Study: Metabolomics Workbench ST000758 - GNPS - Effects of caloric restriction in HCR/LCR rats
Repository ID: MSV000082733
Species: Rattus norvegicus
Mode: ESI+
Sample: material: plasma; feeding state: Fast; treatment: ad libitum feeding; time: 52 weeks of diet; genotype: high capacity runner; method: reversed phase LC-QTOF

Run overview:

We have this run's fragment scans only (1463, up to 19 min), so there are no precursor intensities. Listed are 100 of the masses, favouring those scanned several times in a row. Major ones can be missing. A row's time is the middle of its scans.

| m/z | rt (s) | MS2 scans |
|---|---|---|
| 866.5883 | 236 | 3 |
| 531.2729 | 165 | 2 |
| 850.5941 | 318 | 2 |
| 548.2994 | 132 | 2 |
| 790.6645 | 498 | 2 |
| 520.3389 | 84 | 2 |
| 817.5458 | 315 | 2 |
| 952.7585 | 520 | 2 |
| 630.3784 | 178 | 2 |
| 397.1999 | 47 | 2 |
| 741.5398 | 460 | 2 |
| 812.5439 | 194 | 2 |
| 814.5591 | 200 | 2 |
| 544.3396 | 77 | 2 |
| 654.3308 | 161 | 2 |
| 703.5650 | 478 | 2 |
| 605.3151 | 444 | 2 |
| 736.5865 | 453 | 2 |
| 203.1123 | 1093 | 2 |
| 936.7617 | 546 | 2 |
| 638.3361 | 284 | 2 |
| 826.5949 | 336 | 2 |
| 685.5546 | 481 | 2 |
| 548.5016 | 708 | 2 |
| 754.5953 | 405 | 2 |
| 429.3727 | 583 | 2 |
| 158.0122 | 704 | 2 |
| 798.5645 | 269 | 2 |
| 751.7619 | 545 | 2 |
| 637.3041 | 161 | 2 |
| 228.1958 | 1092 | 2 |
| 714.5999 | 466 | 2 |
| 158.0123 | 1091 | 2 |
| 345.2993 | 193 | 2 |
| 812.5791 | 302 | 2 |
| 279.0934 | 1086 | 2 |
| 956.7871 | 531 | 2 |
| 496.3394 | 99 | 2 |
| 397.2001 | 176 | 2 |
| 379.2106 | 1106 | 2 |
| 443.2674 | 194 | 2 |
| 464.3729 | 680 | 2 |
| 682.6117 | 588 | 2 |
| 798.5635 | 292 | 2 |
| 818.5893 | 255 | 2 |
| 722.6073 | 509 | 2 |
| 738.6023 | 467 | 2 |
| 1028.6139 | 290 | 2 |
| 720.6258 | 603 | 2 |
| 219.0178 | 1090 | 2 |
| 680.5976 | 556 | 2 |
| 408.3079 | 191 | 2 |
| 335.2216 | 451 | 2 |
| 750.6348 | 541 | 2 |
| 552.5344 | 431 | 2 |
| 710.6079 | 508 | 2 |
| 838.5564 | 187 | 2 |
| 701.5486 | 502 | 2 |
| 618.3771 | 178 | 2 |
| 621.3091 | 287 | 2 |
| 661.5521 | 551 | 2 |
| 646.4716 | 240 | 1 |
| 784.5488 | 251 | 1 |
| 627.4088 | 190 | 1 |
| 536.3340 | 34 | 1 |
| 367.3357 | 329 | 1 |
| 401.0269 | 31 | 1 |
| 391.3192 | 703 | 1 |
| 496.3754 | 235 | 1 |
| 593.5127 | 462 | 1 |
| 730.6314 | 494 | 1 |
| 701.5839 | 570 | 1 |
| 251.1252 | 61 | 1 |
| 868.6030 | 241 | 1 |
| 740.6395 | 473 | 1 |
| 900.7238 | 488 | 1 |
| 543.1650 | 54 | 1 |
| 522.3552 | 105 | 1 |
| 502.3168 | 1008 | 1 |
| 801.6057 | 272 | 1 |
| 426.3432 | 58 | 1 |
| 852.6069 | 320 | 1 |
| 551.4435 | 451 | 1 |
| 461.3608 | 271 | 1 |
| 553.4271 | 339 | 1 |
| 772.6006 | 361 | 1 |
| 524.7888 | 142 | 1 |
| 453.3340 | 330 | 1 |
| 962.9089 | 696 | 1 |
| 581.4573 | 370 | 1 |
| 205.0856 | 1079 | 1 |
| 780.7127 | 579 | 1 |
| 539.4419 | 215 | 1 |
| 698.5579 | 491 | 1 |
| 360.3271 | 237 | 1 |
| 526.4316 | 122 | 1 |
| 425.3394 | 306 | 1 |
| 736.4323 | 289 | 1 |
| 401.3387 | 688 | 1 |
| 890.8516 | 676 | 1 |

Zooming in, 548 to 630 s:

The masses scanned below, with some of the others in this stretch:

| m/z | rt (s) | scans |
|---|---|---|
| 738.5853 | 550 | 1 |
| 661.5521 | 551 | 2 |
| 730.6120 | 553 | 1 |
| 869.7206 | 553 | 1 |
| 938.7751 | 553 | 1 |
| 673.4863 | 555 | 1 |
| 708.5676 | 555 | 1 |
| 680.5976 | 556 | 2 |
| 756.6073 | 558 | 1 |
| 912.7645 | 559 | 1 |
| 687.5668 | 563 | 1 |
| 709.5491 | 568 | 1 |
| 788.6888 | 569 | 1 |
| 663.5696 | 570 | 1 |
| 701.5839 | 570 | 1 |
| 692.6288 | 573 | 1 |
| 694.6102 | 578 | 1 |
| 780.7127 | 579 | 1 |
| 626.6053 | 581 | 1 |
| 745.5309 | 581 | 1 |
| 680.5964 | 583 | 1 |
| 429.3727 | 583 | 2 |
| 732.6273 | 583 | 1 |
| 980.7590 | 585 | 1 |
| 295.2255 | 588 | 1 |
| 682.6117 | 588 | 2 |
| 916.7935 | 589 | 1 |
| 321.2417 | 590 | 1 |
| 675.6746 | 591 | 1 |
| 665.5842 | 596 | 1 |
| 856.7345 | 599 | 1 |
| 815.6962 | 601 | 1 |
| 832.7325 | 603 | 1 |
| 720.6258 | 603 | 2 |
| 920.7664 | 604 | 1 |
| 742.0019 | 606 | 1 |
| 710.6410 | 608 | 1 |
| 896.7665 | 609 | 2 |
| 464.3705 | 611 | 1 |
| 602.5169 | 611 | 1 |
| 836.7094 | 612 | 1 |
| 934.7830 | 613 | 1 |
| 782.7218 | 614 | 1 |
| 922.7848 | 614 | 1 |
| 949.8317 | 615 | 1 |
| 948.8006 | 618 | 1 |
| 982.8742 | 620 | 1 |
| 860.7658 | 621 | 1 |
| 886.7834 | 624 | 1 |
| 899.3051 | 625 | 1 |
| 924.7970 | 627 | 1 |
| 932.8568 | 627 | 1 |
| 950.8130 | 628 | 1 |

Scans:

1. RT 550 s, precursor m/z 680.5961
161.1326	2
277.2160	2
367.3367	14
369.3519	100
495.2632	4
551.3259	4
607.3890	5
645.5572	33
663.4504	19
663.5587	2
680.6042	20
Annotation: Ion C45H78NO3+, likely [M+NH4]+ of C45H74O3; structure open.
Assigned peaks:
  m/z 367.3367 C27H43+
  m/z 369.3519 C27H45+
  m/z 645.5572 C45H73O2+ (H2O + NH3 lost)
  m/z 680.6042 precursor

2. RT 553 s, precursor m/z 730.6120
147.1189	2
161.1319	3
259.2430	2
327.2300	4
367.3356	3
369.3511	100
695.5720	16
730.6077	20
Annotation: Likely the lipid CE 22:6;O (C49H76O3, [M+NH4]+).
Assigned peaks:
  m/z 327.2300 C22H31O2+
  m/z 369.3511 C27H45+
  m/z 695.5720 C49H75O2+ (H2O + NH3 lost)
  m/z 730.6077 precursor

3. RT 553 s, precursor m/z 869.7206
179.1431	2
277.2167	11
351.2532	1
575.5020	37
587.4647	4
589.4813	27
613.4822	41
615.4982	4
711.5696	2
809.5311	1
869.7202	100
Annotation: Best ion formula, uncertain: C55H97O7+.
Assigned peaks:
  m/z 179.1431 C12H19O+
  m/z 277.2167 C18H29O2+
  m/z 575.5020 C37H67O4+
  m/z 587.4647 C37H63O5+
  m/z 589.4813 C37H65O5+
  m/z 613.4822 C39H65O5+
  m/z 615.4982 C39H67O5+
  m/z 869.7202 precursor

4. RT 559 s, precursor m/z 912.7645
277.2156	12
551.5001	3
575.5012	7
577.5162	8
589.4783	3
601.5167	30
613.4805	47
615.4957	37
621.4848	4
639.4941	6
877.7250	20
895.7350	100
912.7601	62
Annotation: Best ion formula, uncertain: C57H102NO7+.
Assigned peaks:
  m/z 277.2156 C18H29O2+
  m/z 575.5012 C37H67O4+
  m/z 577.5162 C37H69O4+
  m/z 601.5167 C39H69O4+
  m/z 613.4805 C39H65O5+
  m/z 615.4957 C39H67O5+
  m/z 877.7250 C57H97O6+ (H2O + NH3 lost)
  m/z 895.7350 C57H99O7+ (NH3 lost)
  m/z 912.7601 precursor

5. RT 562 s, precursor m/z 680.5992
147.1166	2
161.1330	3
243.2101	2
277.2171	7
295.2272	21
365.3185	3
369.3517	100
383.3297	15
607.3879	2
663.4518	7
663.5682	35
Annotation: Ion C45H78NO3+, likely [M+NH4]+ of C45H74O3; structure open.
Possible structures for C45H74O3 [M+NH4]+ (probability):
  CCCCCc1oc(CCCCCCC(=O)OC2CCC3(C)C(=CCC4C3CCC3(C)C(C(C)CCCC(C)C)CCC43)C2)c(C)c1C (14%)
  CCCc1oc(CCCCCCCCC(=O)OC2CCC3(C)C(=CCC4C3CCC3(C)C(C(C)CCCC(C)C)CCC43)C2)c(C)c1C (10%)
  other (76%)
Assigned peaks:
  m/z 277.2171 C18H29O2+
  m/z 295.2272 C18H31O3+
  m/z 369.3517 C27H45+
  m/z 383.3297 C27H43O+
  m/z 663.5682 C45H75O3+ (NH3 lost)

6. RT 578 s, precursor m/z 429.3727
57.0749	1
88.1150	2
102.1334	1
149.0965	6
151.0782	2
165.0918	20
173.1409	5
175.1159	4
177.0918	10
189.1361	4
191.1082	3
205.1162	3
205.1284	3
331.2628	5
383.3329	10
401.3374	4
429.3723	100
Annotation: Ion formula C29H49O2+; adduct and structure open. A better scan would help confirm this.
Assigned peaks:
  m/z 149.0965 C10H13O+
  m/z 165.0918 C10H13O2+
  m/z 177.0918 C11H13O2+
  m/z 331.2628 C22H35O2+ (C7H14 lost)
  m/z 383.3329 C27H43O+ (C2H6O lost)
  m/z 429.3723 precursor

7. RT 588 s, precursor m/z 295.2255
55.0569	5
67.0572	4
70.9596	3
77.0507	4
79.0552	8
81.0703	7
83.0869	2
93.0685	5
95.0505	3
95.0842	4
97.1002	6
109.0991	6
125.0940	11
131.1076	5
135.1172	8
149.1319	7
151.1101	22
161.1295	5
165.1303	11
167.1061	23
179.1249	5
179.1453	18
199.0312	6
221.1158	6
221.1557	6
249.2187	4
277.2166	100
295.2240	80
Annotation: Mass differences fit H2O to 277.2166. Candidate ion formulas, none certain: C18H31O3+, score 0.96. The first would be C18H30O3 as [M+H]+. If C18H31O3+: peaks explained: 277.2166 C18H29O2+, 167.1061 C10H15O2+, 149.1319 C11H17+, 135.1172 C10H15+, 131.1076 C7H15O2+, 97.1002 C7H13+, 81.0703 C6H9+, 79.0552 C6H7+. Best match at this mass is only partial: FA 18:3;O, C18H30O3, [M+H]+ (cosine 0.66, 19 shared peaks).

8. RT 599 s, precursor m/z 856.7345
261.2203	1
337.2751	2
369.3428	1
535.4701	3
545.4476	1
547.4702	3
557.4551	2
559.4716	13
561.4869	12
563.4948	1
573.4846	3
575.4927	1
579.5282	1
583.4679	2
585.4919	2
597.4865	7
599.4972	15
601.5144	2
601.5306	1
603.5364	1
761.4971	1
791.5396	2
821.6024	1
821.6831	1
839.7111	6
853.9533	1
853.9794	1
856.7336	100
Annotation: triacylglycerol; TG 51:5; C54H94O6; [M+NH4]+.
Assigned peaks:
  m/z 261.2203 C18H29O+
  m/z 337.2751 C21H37O3+
  m/z 535.4701 C34H63O4+
  m/z 547.4702 C35H63O4+
  m/z 557.4551 C36H61O4+
  m/z 559.4716 C36H63O4+
  m/z 561.4869 C36H65O4+
  m/z 573.4846 C37H65O4+
  m/z 585.4919 C38H65O4+
  m/z 597.4865 C39H65O4+
  m/z 603.5364 C39H71O4+
  m/z 839.7111 C54H95O6+ (NH3 lost)
  m/z 856.7336 precursor

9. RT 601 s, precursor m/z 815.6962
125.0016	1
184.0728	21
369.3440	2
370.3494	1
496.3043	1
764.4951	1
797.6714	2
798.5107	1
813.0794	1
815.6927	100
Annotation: sphingomyelin; SM 42:1;O2; C47H95N2O6P; [M+H]+.
Assigned peaks:
  m/z 184.0728 C5H15NO4P+
  m/z 815.6927 precursor

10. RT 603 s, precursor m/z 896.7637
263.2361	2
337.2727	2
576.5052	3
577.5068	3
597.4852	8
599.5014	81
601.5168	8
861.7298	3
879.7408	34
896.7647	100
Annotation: [M+NH4]+ of TG 54:6, C57H98O6 (rule-based lipid annotation). Sum composition; the individual chains are not resolved.
Assigned peaks:
  m/z 597.4852 C39H65O4+
  m/z 599.5014 C39H67O4+
  m/z 601.5168 C39H69O4+
  m/z 879.7408 C57H99O6+ (NH3 lost)
  m/z 896.7647 precursor

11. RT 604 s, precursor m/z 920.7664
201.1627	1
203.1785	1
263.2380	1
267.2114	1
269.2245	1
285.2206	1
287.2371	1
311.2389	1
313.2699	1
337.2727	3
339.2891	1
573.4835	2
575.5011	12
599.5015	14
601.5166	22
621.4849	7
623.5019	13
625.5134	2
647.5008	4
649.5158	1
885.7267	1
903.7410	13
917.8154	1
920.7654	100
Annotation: Lipid: TG 56:8 (C59H98O6, [M+NH4]+).
Assigned peaks:
  m/z 285.2206 C20H29O+
  m/z 287.2371 C20H31O+
  m/z 337.2727 C21H37O3+
  m/z 339.2891 C21H39O3+
  m/z 575.5011 C37H67O4+
  m/z 599.5015 C39H67O4+
  m/z 601.5166 C39H69O4+
  m/z 621.4849 C41H65O4+
  m/z 623.5019 C41H67O4+
  m/z 647.5008 C43H67O4+
  m/z 903.7410 C59H99O6+ (NH3 lost)
  m/z 920.7654 precursor

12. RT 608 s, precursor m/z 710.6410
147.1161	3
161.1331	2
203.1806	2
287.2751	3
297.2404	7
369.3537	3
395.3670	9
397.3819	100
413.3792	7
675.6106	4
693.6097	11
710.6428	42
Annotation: Ion C47H84NO3+, likely [M+NH4]+ of C47H80O3; structure open.
Possible structures for C47H80O3 [M+NH4]+ (probability):
  CCC=CCC=CCC=CCCCCCCCC(=O)OC1(O)CCCC2CCC3C4CCC(C(C)CCC(CC)C(C)C)C4(C)CCC3C21C (7%)
  CCCCCC=CC=CC(O)CCCCCCCC(=O)OC1CCC2(C)C(=CCC3C2CCC2(C)C(C(C)CCC(CC)C(C)C)CCC32)C1 (in silico) (6%)
  CCCCCC(O)C=CC=CCCCCCCCC(=O)OC1CCC2(C)C(=CCC3C2CCC2(C)C(C(C)CCC(CC)C(C)C)CCC32)C1 (in silico) (5%)
  CCCCCC1OC1CC=CCCCCCCCC(=O)OC1CCC2(C)C(=CCC3C2CCC2(C)C(C(C)CCC(CC)C(C)C)CCC32)C1 (in silico) (4%)
  other (78%)
Assigned peaks:
  m/z 395.3670 C29H47+
  m/z 397.3819 C29H49+
  m/z 413.3792 C29H49O+
  m/z 710.6428 precursor

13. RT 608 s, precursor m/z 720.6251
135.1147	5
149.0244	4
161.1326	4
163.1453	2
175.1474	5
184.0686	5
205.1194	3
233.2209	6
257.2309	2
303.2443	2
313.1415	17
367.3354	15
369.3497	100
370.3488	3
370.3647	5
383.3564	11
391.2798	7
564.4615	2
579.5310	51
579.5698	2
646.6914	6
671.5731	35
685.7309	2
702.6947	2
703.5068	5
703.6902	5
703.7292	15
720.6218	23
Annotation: Ion C48H82NO3+, likely [M+NH4]+ of C48H78O3; structure open. A better scan would help confirm this.
Assigned peaks:
  m/z 149.0244 C8H5O3+
  m/z 161.1326 C12H17+
  m/z 175.1474 C13H19+
  m/z 367.3354 C27H43+
  m/z 369.3497 C27H45+
  m/z 383.3564 C27H45N+•
  m/z 671.5731 C47H75O2+
  m/z 720.6218 precursor

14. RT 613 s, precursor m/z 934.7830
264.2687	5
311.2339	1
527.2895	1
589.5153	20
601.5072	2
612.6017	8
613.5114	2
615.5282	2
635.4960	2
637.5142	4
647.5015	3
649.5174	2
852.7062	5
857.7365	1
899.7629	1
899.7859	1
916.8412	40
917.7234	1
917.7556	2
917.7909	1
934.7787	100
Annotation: [M+NH4]+ of TG 57:8, C60H100O6 (rule-based lipid annotation). Sum composition; the individual chains are not resolved.
Assigned peaks:
  m/z 264.2687 C18H34N+
  m/z 647.5015 C43H67O4+
  m/z 649.5174 C43H69O4+
  m/z 852.7062 C54H94NO6+ (C6H10 lost)
  m/z 917.7556 C60H101O6+ (NH3 lost)
  m/z 934.7787 precursor

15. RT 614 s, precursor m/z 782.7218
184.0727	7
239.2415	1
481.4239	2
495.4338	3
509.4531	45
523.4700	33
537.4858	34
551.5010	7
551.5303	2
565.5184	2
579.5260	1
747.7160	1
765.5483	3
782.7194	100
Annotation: Lipid: TG 45:0 (C48H92O6, [M+NH4]+). Only the total of carbons and double bonds is known.
Assigned peaks:
  m/z 523.4700 C33H63O4+
  m/z 537.4858 C34H65O4+
  m/z 551.5010 C35H67O4+
  m/z 782.7194 precursor

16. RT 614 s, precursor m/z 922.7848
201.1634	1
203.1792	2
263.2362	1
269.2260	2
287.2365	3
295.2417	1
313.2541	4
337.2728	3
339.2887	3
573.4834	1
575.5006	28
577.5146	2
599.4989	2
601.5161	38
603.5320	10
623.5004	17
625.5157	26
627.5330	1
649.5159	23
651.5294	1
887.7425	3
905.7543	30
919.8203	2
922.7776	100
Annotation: triacylglycerol; TG 56:7; C59H100O6; [M+NH4]+.
Assigned peaks:
  m/z 203.1792 C15H23+
  m/z 269.2260 C20H29+
  m/z 287.2365 C20H31O+
  m/z 313.2541 C22H33O+
  m/z 337.2728 C21H37O3+
  m/z 339.2887 C21H39O3+
  m/z 575.5006 C37H67O4+
  m/z 601.5161 C39H69O4+
  m/z 603.5320 C39H71O4+
  m/z 623.5004 C41H67O4+
  m/z 625.5157 C41H69O4+
  m/z 649.5159 C43H69O4+
  m/z 905.7543 C59H101O6+ (NH3 lost)
  m/z 922.7776 precursor

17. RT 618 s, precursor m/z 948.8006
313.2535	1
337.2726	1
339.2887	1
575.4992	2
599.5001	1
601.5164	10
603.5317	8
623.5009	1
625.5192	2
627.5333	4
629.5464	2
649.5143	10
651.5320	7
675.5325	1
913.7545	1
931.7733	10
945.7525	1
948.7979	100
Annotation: [M+NH4]+ of TG 58:8, C61H102O6 (rule-based lipid annotation). Only the total of carbons and double bonds is known.
Assigned peaks:
  m/z 313.2535 C22H33O+
  m/z 337.2726 C21H37O3+
  m/z 339.2887 C21H39O3+
  m/z 599.5001 C39H67O4+
  m/z 601.5164 C39H69O4+
  m/z 603.5317 C39H71O4+
  m/z 623.5009 C41H67O4+
  m/z 625.5192 C41H69O4+
  m/z 627.5333 C41H71O4+
  m/z 651.5320 C43H71O4+
  m/z 675.5325 C45H71O4+
  m/z 931.7733 C61H103O6+ (NH3 lost)
  m/z 948.7979 precursor

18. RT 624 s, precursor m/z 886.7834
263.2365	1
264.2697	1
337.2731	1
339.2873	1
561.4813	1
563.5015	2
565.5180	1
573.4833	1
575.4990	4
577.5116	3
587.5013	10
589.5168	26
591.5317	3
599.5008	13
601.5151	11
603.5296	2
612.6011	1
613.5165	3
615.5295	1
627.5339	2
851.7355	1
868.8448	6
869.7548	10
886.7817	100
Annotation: Lipid: TG 53:4 (C56H100O6, [M+NH4]+). Only the total of carbons and double bonds is known.
Assigned peaks:
  m/z 563.5015 C36H67O4+
  m/z 587.5013 C38H67O4+
  m/z 589.5168 C38H69O4+
  m/z 591.5317 C38H71O4+
  m/z 599.5008 C39H67O4+
  m/z 613.5165 C40H69O4+
  m/z 627.5339 C41H71O4+
  m/z 869.7548 C56H101O6+ (NH3 lost)
  m/z 886.7817 precursor

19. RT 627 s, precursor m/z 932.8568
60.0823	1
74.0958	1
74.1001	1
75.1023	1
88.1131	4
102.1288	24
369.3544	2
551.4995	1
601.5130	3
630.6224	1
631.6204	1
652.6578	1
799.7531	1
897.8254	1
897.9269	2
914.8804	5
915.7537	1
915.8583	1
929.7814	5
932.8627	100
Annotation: Best ion formula, uncertain: C59H114NO6+. A better scan would help confirm this.
Assigned peaks:
  m/z 799.7531 C53H99O4+
  m/z 932.8627 precursor

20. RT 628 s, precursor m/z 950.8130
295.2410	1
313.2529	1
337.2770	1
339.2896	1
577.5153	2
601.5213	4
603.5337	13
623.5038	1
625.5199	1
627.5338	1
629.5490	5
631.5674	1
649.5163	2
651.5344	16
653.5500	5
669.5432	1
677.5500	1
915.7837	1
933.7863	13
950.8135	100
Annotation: triacylglycerol; TG 58:7; C61H104O6; [M+NH4]+.
Assigned peaks:
  m/z 295.2410 C22H31+
  m/z 313.2529 C22H33O+
  m/z 339.2896 C21H39O3+
  m/z 601.5213 C39H69O4+
  m/z 603.5337 C39H71O4+
  m/z 623.5038 C41H67O4+
  m/z 625.5199 C41H69O4+
  m/z 627.5338 C41H71O4+
  m/z 629.5490 C41H73O4+
  m/z 631.5674 C41H75O4+
  m/z 649.5163 C43H69O4+
  m/z 651.5344 C43H71O4+
  m/z 653.5500 C43H73O4+
  m/z 669.5432 C43H73O5+
  m/z 677.5500 C45H73O4+
  m/z 915.7837 C61H103O5+ (H2O + NH3 lost)
  m/z 933.7863 C61H105O6+ (NH3 lost)
  m/z 950.8135 precursor

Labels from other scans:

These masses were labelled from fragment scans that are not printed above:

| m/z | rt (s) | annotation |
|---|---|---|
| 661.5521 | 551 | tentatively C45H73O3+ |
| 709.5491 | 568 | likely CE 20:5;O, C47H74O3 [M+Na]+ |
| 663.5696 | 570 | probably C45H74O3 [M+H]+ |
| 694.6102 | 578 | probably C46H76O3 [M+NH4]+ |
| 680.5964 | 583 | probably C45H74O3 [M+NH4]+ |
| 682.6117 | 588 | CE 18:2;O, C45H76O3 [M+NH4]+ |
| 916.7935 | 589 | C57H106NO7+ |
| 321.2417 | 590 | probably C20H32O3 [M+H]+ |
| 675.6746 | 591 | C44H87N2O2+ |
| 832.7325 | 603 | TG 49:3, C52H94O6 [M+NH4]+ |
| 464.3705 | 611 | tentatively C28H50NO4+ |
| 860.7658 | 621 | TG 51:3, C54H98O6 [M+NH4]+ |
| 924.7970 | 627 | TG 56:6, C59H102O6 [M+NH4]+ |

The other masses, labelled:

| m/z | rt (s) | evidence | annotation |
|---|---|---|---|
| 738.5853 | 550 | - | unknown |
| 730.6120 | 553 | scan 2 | likely CE 22:6;O, C49H76O3 [M+NH4]+ |
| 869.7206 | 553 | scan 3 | tentatively C55H97O7+ |
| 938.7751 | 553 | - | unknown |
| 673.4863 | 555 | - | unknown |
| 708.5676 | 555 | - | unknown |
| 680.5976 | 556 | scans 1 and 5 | probably C45H74O3 [M+NH4]+ |
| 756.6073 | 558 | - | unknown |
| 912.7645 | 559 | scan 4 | tentatively C57H102NO7+ |
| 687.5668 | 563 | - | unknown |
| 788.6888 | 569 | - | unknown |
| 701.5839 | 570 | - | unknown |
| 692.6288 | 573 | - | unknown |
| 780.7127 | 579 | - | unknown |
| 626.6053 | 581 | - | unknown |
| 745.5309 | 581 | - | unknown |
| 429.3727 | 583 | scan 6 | probably C29H49O2+ |
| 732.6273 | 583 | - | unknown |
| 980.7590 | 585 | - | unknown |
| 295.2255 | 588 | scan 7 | unknown |
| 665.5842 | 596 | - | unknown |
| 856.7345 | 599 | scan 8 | TG 51:5, C54H94O6 [M+NH4]+ |
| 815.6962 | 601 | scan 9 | SM 42:1;O2, C47H95N2O6P [M+H]+ |
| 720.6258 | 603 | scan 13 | probably C48H78O3 [M+NH4]+ |
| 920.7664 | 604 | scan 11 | TG 56:8, C59H98O6 [M+NH4]+ |
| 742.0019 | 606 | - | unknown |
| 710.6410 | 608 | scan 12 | probably C47H80O3 [M+NH4]+ |
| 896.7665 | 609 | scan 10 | TG 54:6, C57H98O6 [M+NH4]+ |
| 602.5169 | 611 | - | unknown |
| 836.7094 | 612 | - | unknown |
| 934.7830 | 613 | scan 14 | TG 57:8, C60H100O6 [M+NH4]+ |
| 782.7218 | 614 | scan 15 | TG 45:0, C48H92O6 [M+NH4]+ |
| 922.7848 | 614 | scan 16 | TG 56:7, C59H100O6 [M+NH4]+ |
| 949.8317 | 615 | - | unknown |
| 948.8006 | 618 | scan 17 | TG 58:8, C61H102O6 [M+NH4]+ |
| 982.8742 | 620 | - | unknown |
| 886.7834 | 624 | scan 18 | TG 53:4, C56H100O6 [M+NH4]+ |
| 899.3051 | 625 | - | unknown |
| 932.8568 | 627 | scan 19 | tentatively C59H114NO6+ |
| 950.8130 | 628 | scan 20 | TG 58:7, C61H104O6 [M+NH4]+ |